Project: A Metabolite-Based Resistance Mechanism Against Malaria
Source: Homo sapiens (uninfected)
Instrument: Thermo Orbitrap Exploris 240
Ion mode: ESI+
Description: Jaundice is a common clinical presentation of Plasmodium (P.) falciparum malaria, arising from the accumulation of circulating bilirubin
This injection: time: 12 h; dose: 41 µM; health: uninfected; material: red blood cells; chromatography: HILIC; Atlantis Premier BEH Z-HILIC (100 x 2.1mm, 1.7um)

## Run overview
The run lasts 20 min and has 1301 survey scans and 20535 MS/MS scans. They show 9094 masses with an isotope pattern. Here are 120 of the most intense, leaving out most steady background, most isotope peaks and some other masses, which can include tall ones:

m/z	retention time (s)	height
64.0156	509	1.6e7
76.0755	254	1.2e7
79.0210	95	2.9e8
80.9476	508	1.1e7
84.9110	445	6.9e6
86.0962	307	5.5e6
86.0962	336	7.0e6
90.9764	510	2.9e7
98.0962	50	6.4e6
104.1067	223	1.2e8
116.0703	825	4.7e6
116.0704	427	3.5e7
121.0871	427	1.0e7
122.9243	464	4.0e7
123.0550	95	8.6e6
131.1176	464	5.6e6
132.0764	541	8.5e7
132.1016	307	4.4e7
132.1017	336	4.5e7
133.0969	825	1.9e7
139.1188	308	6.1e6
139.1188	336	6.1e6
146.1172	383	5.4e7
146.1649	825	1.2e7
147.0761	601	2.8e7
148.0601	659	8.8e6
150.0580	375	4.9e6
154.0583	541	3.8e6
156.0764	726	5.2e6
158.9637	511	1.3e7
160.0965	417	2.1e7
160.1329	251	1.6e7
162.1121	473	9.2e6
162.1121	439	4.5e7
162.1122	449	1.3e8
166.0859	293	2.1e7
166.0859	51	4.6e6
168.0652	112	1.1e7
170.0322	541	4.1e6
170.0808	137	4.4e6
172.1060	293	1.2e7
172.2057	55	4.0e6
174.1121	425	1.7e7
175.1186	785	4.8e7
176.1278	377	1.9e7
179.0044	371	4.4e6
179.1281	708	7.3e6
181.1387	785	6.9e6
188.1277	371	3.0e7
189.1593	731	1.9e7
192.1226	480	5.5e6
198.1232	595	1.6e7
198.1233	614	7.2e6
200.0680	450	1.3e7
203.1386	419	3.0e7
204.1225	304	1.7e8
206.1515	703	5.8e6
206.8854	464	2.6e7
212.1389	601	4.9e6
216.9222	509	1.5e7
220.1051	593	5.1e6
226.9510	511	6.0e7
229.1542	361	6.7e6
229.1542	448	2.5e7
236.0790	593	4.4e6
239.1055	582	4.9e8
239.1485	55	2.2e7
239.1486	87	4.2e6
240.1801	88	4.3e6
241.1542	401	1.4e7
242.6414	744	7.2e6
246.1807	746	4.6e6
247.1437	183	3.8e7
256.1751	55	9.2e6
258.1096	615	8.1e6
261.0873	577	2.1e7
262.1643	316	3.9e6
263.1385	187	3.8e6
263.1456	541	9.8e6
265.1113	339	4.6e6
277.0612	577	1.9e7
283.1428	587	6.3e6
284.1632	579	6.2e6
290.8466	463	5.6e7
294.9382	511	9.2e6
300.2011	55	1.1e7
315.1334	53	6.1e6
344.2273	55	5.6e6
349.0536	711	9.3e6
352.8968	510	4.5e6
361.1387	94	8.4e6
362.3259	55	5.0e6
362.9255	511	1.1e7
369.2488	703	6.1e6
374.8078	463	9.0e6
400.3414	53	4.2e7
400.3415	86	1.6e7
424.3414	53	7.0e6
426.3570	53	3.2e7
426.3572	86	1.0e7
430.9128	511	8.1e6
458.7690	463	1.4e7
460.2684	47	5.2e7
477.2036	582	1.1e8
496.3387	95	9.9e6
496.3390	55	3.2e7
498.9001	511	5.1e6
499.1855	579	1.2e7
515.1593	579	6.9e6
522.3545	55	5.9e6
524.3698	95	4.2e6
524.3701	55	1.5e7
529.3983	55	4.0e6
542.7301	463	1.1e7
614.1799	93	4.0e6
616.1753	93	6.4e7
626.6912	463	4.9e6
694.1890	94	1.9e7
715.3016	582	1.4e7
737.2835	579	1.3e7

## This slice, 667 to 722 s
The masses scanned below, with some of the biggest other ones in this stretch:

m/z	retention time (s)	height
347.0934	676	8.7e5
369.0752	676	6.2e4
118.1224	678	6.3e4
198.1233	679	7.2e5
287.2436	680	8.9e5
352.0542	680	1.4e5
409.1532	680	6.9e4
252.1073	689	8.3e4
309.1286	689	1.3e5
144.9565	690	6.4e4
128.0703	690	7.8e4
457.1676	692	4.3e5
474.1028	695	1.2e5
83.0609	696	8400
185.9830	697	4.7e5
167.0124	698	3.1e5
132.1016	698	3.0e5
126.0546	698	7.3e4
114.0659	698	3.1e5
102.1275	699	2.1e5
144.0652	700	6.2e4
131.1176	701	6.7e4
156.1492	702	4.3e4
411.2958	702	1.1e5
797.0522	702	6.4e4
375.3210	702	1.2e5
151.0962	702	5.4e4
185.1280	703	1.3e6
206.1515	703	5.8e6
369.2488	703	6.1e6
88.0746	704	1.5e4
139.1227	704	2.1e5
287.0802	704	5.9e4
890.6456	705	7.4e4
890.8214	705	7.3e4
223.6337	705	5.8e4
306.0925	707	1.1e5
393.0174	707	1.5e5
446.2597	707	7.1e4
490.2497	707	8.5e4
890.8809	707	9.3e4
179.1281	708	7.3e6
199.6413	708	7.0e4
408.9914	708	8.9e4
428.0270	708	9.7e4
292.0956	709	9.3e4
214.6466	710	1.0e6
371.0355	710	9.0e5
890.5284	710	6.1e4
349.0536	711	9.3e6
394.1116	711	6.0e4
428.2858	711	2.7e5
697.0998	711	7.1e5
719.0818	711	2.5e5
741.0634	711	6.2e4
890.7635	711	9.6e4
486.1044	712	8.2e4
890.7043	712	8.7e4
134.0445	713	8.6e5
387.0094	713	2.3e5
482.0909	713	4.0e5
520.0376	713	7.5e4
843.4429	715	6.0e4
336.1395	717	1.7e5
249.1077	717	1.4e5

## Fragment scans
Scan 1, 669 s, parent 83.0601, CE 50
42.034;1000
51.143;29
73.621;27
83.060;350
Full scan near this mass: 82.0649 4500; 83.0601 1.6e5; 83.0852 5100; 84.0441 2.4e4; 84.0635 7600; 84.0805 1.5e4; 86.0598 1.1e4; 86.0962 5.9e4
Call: The ion is C4H7N2+. This scan alone may not settle the call. Confidence 0.98.
Peak assignments: 42.034 C2H4N+ loss of C2H3N | 83.060 C4H7N2+ precursor

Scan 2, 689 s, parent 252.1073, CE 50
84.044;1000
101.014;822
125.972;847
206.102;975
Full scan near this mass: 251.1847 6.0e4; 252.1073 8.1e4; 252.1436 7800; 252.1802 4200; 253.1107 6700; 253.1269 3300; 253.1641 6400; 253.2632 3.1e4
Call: The ion is C9H18NO7+. Confidence 0.93.
Peak assignments: 84.044 C4H6NO+ loss of C5H12O6 | 206.102 C8H16NO5+ loss of CH2O2
Candidates for C9H17NO7 [M+H]+, with the chance of each: CC(OC(C(N)C=O)C(O)C(O)CO)C(=O)O 0.28 | Muramic acid, CC(OC1C(N)C(O)OC(CO)C1O)C(=O)O 0.08 | not listed 0.64

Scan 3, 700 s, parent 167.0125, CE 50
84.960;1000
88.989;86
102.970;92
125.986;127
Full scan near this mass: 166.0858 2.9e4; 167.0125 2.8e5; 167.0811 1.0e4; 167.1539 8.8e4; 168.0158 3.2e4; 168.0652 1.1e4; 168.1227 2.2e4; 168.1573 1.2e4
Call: Reads as inorganic or metal-containing ion. Confidence 0.65.

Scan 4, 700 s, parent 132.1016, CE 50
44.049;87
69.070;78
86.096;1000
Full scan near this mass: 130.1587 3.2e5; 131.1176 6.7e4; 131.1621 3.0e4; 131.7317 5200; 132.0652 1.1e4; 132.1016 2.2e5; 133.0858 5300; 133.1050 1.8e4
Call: [M+H]+ of C6H13NO2; probably Leucine, CC(C)CC(N)C(=O)O or a near isomer. Confidence 0.82. Likely class: Carboxylic acids and derivatives.
Peak assignments: 44.049 C2H6N+ loss of C4H8O2 | 69.070 C5H9+ loss of CH5NO2 | 86.096 C5H12N+ loss of CH2O2

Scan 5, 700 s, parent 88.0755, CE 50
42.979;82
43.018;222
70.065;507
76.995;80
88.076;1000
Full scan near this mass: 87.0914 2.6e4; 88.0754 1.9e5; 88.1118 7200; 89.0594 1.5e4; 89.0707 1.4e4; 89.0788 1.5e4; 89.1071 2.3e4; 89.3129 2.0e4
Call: Likely formula C4H9NO ([M+H]+, ion C4H10NO+). Confidence 0.80.
Peak assignments: 43.018 C2H3O+ loss of C2H7N | 70.065 C4H8N+ loss of H2O | 88.076 C4H10NO+ precursor
Candidates for C4H9NO [M+H]+, with the chance of each: 3-aminobut-3-en-2-ol, C=C(N)C(C)O 0.13 | 2-(1-Aziridinyl)ethanol, OCCN1CC1 0.06 | (1-methylaziridin-2-yl)methanol, CN1CC1CO 0.04 | not listed 0.77

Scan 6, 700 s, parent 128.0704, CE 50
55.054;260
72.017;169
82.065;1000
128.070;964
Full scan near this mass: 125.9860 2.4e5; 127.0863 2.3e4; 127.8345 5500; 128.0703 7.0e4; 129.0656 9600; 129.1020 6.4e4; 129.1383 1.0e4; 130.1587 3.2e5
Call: Likely formula C6H9NO2 ([M+H]+, ion C6H10NO2+). Confidence 0.82. Likely class: Carboxylic acids and derivatives.
Peak assignments: 55.054 C4H7+ loss of C2H3NO2 | 82.065 C5H8N+ loss of CH2O2 | 128.070 C6H10NO2+ precursor
Candidates for C6H9NO2 [M+H]+, with the chance of each: 4-Methylene-proline, C=C1CNC(C(=O)O)C1 0.21 | 2,3,4,5-tetrahydropyridine-2-carboxylic acid, O=C(O)C1CCCC=N1 0.11 | [(2R)-4-methylidenepyrrolidin-2-yl] formate, C=C1CNC(OC=O)C1 0.03 | not listed 0.65

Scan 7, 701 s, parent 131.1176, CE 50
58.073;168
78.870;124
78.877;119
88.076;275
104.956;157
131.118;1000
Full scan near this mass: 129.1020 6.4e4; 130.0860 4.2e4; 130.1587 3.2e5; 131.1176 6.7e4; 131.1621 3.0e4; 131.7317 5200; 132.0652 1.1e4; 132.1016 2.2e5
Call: Likely formula C6H14N2O ([M+H]+, ion C6H15N2O+).

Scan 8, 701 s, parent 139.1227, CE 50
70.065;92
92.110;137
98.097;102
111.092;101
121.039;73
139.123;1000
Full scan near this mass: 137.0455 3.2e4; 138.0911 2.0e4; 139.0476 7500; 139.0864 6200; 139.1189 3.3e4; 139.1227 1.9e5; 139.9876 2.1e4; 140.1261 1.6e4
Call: The ion is C8H15N2+. Confidence 0.99.
Peak assignments: 70.065 C4H8N+ loss of C4H7N | 98.097 C6H12N+ loss of C2H3N | 111.092 C6H11N2+ loss of C2H4 | 139.123 C8H15N2+ precursor

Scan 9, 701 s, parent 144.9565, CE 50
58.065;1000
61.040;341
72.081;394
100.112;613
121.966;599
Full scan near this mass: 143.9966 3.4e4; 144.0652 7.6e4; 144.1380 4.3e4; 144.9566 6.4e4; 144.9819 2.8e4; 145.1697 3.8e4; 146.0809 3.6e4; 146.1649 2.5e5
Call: Reads as inorganic or metal-containing ion. This scan alone may not settle the call. Confidence 0.78. The spectrum may be mixed.

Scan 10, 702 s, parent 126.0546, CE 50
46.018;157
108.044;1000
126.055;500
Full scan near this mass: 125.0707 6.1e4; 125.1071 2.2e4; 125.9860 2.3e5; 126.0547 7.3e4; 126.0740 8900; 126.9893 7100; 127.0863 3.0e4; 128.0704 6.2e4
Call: Likely formula C6H7NO2 ([M+H]+, ion C6H8NO2+). This scan alone may not settle the call. Confidence 0.88. The spectrum may be mixed.
Peak assignments: 108.044 C6H6NO+ loss of H2O | 126.055 C6H8NO2+ precursor
Candidates for C6H7NO2 [M+H]+, with the chance of each: 4-Aminocatechol, Nc1ccc(O)c(O)c1 0.07 | 6-(hydroxymethyl)pyridin-3-ol, OCc1ccc(O)cn1 0.04 | not listed 0.89

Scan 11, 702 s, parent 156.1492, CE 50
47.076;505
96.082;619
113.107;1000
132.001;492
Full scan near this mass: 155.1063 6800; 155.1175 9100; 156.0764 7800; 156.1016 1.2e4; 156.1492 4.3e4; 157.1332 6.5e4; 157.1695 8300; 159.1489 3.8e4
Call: Likely formula C8H17N3 ([M+H]+, ion C8H18N3+). Confidence 0.79.
Peak assignments: 96.082 C6H10N+ loss of C2H8N2 | 113.107 C6H13N2+ loss of C2H5N
Candidates for C8H17N3 [M+H]+, with the chance of each: CC1NC2CCN(C)CC2N1 0.15 | 2-(2-propyl-4,5-dihydroimidazol-1-yl)ethanamine, CCCC1=NCCN1CCN 0.05 | 1,3,7-triazabicyclo[5.3.1]undecane, C1CNCN2CCCN(C1)C2 0.04 | not listed 0.76

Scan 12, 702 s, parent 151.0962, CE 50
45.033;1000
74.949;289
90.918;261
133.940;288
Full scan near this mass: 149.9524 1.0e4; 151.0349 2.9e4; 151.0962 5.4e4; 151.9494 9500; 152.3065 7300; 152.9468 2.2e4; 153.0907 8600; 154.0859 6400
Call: Likely formula C6H14O4 ([M+H]+, ion C6H15O4+). Confidence 0.83.
Peak assignments: 45.033 C2H5O+ loss of C4H10O3
Candidates for C6H14O4 [M+H]+, with the chance of each: Triethylene glycol, OCCOCCOCCO 0.35 | 2,4-dimethoxybutane-1,3-diol, COCC(O)C(CO)OC 0.03 | not listed 0.62

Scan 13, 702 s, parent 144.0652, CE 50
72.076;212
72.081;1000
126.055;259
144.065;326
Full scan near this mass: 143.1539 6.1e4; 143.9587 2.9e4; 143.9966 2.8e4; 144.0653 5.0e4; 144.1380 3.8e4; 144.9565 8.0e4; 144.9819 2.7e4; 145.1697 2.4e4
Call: Likely formula C6H9NO3 ([M+H]+, ion C6H10NO3+). Confidence 0.83. The spectrum may be mixed.
Peak assignments: 72.081 C4H10N+ loss of C2O3 | 126.055 C6H8NO2+ loss of H2O | 144.065 C6H10NO3+ precursor
Candidates for C6H9NO3 [M+H]+, with the chance of each: Trimethadione, CN1C(=O)OC(C)(C)C1=O 0.35 | not listed 0.65

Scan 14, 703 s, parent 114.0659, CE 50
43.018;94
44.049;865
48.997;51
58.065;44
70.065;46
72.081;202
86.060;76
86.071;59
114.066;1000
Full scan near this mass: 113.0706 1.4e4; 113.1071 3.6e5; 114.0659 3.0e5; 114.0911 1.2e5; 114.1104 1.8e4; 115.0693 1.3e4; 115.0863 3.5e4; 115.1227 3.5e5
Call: [M+H]+ of C4H7N3O, probably Creatinine, CN1CC(=O)NC1=N. Confidence 0.87. Likely class: Carboxylic acids and derivatives.
Peak assignments: 43.018 C2H3O+ loss of C2H5N3 | 44.049 C2H6N+ loss of C2H2N2O | 58.065 C3H8N+ loss of CN2O | 86.071 C3H8N3+ loss of CO | 114.066 C4H8N3O+ precursor
Candidates for C4H7N3O [M+H]+, with the chance of each: Creatinine, CN1CC(=O)NC1=N 0.87 | not listed 0.13

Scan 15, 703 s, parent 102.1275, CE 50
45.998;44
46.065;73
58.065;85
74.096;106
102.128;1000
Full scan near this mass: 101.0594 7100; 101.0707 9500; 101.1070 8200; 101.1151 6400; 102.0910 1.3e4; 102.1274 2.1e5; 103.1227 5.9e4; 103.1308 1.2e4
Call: [M+H]+ of C6H15N, probably Triethylamine, CCN(CC)CC. Confidence 0.71. Likely class: Organonitrogen compounds.
Peak assignments: 46.065 C2H8N+ loss of C4H8 | 58.065 C3H8N+ loss of C3H8 | 74.096 C4H12N+ loss of C2H4 | 102.128 C6H16N+ precursor
Candidates for C6H15N [M+H]+, with the chance of each: Triethylamine, CCN(CC)CC 0.71 | not listed 0.29

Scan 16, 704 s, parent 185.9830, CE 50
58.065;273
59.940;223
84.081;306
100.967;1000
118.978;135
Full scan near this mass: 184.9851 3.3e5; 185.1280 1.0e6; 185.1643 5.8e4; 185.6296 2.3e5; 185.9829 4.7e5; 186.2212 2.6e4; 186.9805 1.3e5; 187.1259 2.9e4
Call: Reads as inorganic or metal-containing ion. This scan alone may not settle the call. Confidence 0.78.

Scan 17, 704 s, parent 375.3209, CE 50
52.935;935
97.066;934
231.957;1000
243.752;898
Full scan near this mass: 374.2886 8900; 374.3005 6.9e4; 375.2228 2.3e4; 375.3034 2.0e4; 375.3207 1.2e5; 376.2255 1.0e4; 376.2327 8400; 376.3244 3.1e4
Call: Tentative composition C20H43N2O4+. This scan alone may not settle the call. Much of the strong signal is not assigned to this ion.

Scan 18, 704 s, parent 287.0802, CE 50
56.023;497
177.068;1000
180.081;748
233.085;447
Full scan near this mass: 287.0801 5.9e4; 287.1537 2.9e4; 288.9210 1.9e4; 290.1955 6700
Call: Tentative composition C9H21O6P2+. This scan alone may not settle the call.

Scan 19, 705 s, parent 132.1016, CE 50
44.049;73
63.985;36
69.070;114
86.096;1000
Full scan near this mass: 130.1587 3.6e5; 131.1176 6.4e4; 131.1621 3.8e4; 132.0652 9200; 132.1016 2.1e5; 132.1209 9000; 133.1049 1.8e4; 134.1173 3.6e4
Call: [M+H]+ of C6H13NO2; probably Leucine, CC(C)CC(N)C(=O)O or a near isomer. Confidence 0.82. Likely class: Carboxylic acids and derivatives.
Peak assignments: 44.049 C2H6N+ loss of C4H8O2 | 69.070 C5H9+ loss of CH5NO2 | 86.096 C5H12N+ loss of CH2O2

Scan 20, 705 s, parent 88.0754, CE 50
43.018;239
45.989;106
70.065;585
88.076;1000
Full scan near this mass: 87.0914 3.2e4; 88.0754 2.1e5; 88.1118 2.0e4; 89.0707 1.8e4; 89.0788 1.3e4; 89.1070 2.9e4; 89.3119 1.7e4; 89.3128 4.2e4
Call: Likely formula C4H9NO ([M+H]+, ion C4H10NO+). Confidence 0.83.
Peak assignments: 43.018 C2H3O+ loss of C2H7N | 70.065 C4H8N+ loss of H2O | 88.076 C4H10NO+ precursor
Candidates for C4H9NO [M+H]+, with the chance of each: 2-(1-Aziridinyl)ethanol, OCCN1CC1 0.14 | 3-aminobut-3-en-2-ol, C=C(N)C(C)O 0.04 | not listed 0.82

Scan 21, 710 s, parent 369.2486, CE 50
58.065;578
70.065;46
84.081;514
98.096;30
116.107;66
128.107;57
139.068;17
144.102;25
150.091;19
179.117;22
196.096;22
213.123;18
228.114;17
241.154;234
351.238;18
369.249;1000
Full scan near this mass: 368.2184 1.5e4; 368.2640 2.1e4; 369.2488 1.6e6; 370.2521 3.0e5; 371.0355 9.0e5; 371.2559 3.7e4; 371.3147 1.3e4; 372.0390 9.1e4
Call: Tentative composition C18H33N4O4+. Confidence 0.77.
Peak assignments: 58.065 C3H8N+ | 70.065 C4H8N+ | 84.081 C5H10N+ | 98.096 C6H12N+ | 116.107 C6H14NO+ | 128.107 C7H14NO+ | 144.102 C7H14NO2+ | 241.154 C12H21N2O3+ loss of C6H12N2O | 369.249 C18H33N4O4+ precursor

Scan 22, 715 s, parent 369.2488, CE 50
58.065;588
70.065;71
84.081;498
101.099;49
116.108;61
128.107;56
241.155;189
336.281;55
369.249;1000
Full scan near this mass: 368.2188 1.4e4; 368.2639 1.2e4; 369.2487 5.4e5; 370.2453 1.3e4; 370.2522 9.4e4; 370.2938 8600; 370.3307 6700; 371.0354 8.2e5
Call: Tentative composition C18H33N4O4+. Confidence 0.77.
Peak assignments: 58.065 C3H8N+ | 70.065 C4H8N+ | 84.081 C5H10N+ | 128.107 C7H14NO+ | 241.155 C12H21N2O3+ loss of C6H12N2O | 369.249 C18H33N4O4+ precursor

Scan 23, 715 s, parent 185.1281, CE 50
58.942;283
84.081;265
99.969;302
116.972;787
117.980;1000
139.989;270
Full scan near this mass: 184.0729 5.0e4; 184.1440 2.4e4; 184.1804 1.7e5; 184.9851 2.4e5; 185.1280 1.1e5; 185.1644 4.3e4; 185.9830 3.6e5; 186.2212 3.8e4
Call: The ion is C9H17N2O2+. This scan alone may not settle the call. Much of the strong signal is not assigned to this ion. The spectrum may be mixed.

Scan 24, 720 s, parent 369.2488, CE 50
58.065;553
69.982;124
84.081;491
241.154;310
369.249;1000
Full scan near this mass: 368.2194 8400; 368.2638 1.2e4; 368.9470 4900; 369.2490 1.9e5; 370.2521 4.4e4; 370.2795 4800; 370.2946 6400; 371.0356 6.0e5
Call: Tentative composition C18H33N4O4+. This scan alone may not settle the call. Confidence 0.76.
Peak assignments: 58.065 C3H8N+ | 84.081 C5H10N+ | 241.154 C12H21N2O3+ loss of C6H12N2O | 369.249 C18H33N4O4+ precursor

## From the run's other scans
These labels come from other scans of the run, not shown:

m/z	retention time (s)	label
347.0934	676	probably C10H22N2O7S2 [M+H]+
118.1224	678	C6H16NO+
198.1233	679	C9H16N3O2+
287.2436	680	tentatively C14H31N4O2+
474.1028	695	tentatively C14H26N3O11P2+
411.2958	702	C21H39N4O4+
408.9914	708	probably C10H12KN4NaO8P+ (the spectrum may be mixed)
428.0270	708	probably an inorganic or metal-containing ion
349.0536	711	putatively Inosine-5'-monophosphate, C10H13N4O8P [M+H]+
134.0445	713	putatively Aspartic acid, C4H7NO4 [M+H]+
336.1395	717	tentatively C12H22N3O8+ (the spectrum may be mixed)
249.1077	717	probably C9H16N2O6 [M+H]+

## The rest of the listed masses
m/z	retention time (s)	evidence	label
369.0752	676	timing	probably [M+Na]+ of the molecule that gives 347.0934 (C10H22N2O7S2)
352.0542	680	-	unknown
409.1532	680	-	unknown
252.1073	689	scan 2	C9H18NO7+
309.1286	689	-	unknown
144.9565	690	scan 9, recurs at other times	probably an inorganic or metal-containing ion (perhaps background, or a peak's tail)
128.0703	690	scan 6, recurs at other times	probably C6H9NO2 [M+H]+ (perhaps background, or a peak's tail)
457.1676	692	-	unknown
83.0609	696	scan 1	probably C4H7N2+
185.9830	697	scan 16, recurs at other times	probably an inorganic or metal-containing ion (perhaps background, or a peak's tail)
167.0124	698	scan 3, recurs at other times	probably an inorganic or metal-containing ion (perhaps background, or a peak's tail)
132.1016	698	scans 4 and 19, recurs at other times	likely Leucine or an isomer, C6H13NO2 [M+H]+ (perhaps background, or a peak's tail)
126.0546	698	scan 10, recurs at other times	probably C6H7NO2 [M+H]+ (the spectrum may be mixed) (perhaps background, or a peak's tail)
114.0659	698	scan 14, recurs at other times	likely Creatinine, C4H7N3O [M+H]+ (perhaps background, or a peak's tail)
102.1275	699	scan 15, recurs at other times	likely Triethylamine, C6H15N [M+H]+, usually a lab contaminant (perhaps background, or a peak's tail)
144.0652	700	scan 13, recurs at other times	probably C6H9NO3 [M+H]+ (the spectrum may be mixed) (perhaps background, or a peak's tail)
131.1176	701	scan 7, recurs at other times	probably C6H14N2O [M+H]+ (perhaps background, or a peak's tail)
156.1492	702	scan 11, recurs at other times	probably C8H17N3 [M+H]+ (perhaps background, or a peak's tail)
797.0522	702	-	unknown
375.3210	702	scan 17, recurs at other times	tentatively C20H43N2O4+ (the spectrum may be mixed) (perhaps background, or a peak's tail)
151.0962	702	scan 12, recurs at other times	probably C6H14O4 [M+H]+ (perhaps background, or a peak's tail)
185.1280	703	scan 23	probably C9H17N2O2+ (the spectrum may be mixed)
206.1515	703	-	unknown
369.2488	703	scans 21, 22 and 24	tentatively C18H33N4O4+
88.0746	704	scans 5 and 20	probably C4H9NO [M+H]+
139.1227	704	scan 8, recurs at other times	C8H15N2+ (perhaps background, or a peak's tail)
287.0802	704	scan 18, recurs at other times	tentatively C9H21O6P2+ (perhaps background, or a peak's tail)
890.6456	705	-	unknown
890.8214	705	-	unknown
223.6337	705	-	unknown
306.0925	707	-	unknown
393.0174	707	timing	probably [M+2Na-H]+ of the molecule that gives 349.0536 (putatively Inosine-5'-monophosphate)
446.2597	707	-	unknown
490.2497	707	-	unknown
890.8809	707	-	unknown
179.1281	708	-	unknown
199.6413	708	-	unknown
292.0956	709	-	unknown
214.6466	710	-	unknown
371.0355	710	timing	probably [M+Na]+ of the molecule that gives 349.0536 (putatively Inosine-5'-monophosphate)
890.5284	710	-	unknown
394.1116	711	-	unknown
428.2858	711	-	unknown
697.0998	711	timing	probably [2M+H]+ of the molecule that gives 349.0536 (putatively Inosine-5'-monophosphate)
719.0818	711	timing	probably [2M+Na]+ of the molecule that gives 349.0536 (putatively Inosine-5'-monophosphate)
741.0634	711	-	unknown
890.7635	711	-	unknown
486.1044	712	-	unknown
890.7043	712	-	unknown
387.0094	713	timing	probably [M+K]+ of the molecule that gives 349.0536 (putatively Inosine-5'-monophosphate)
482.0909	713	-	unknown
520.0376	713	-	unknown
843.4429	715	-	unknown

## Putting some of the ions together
- At 676 s, 2 masses probably come from one molecule, C10H22N2O7S2: 347.0934 [M+H]+ and 369.0752 [M+Na]+.
- At 711 s, 6 masses probably come from one molecule, putatively Inosine-5'-monophosphate (C10H13N4O8P): 349.0536 [M+H]+, 371.0355 [M+Na]+, 387.0094 [M+K]+, 393.0174 [M+2Na-H]+, 697.0998 [2M+H]+ and 719.0818 [2M+Na]+.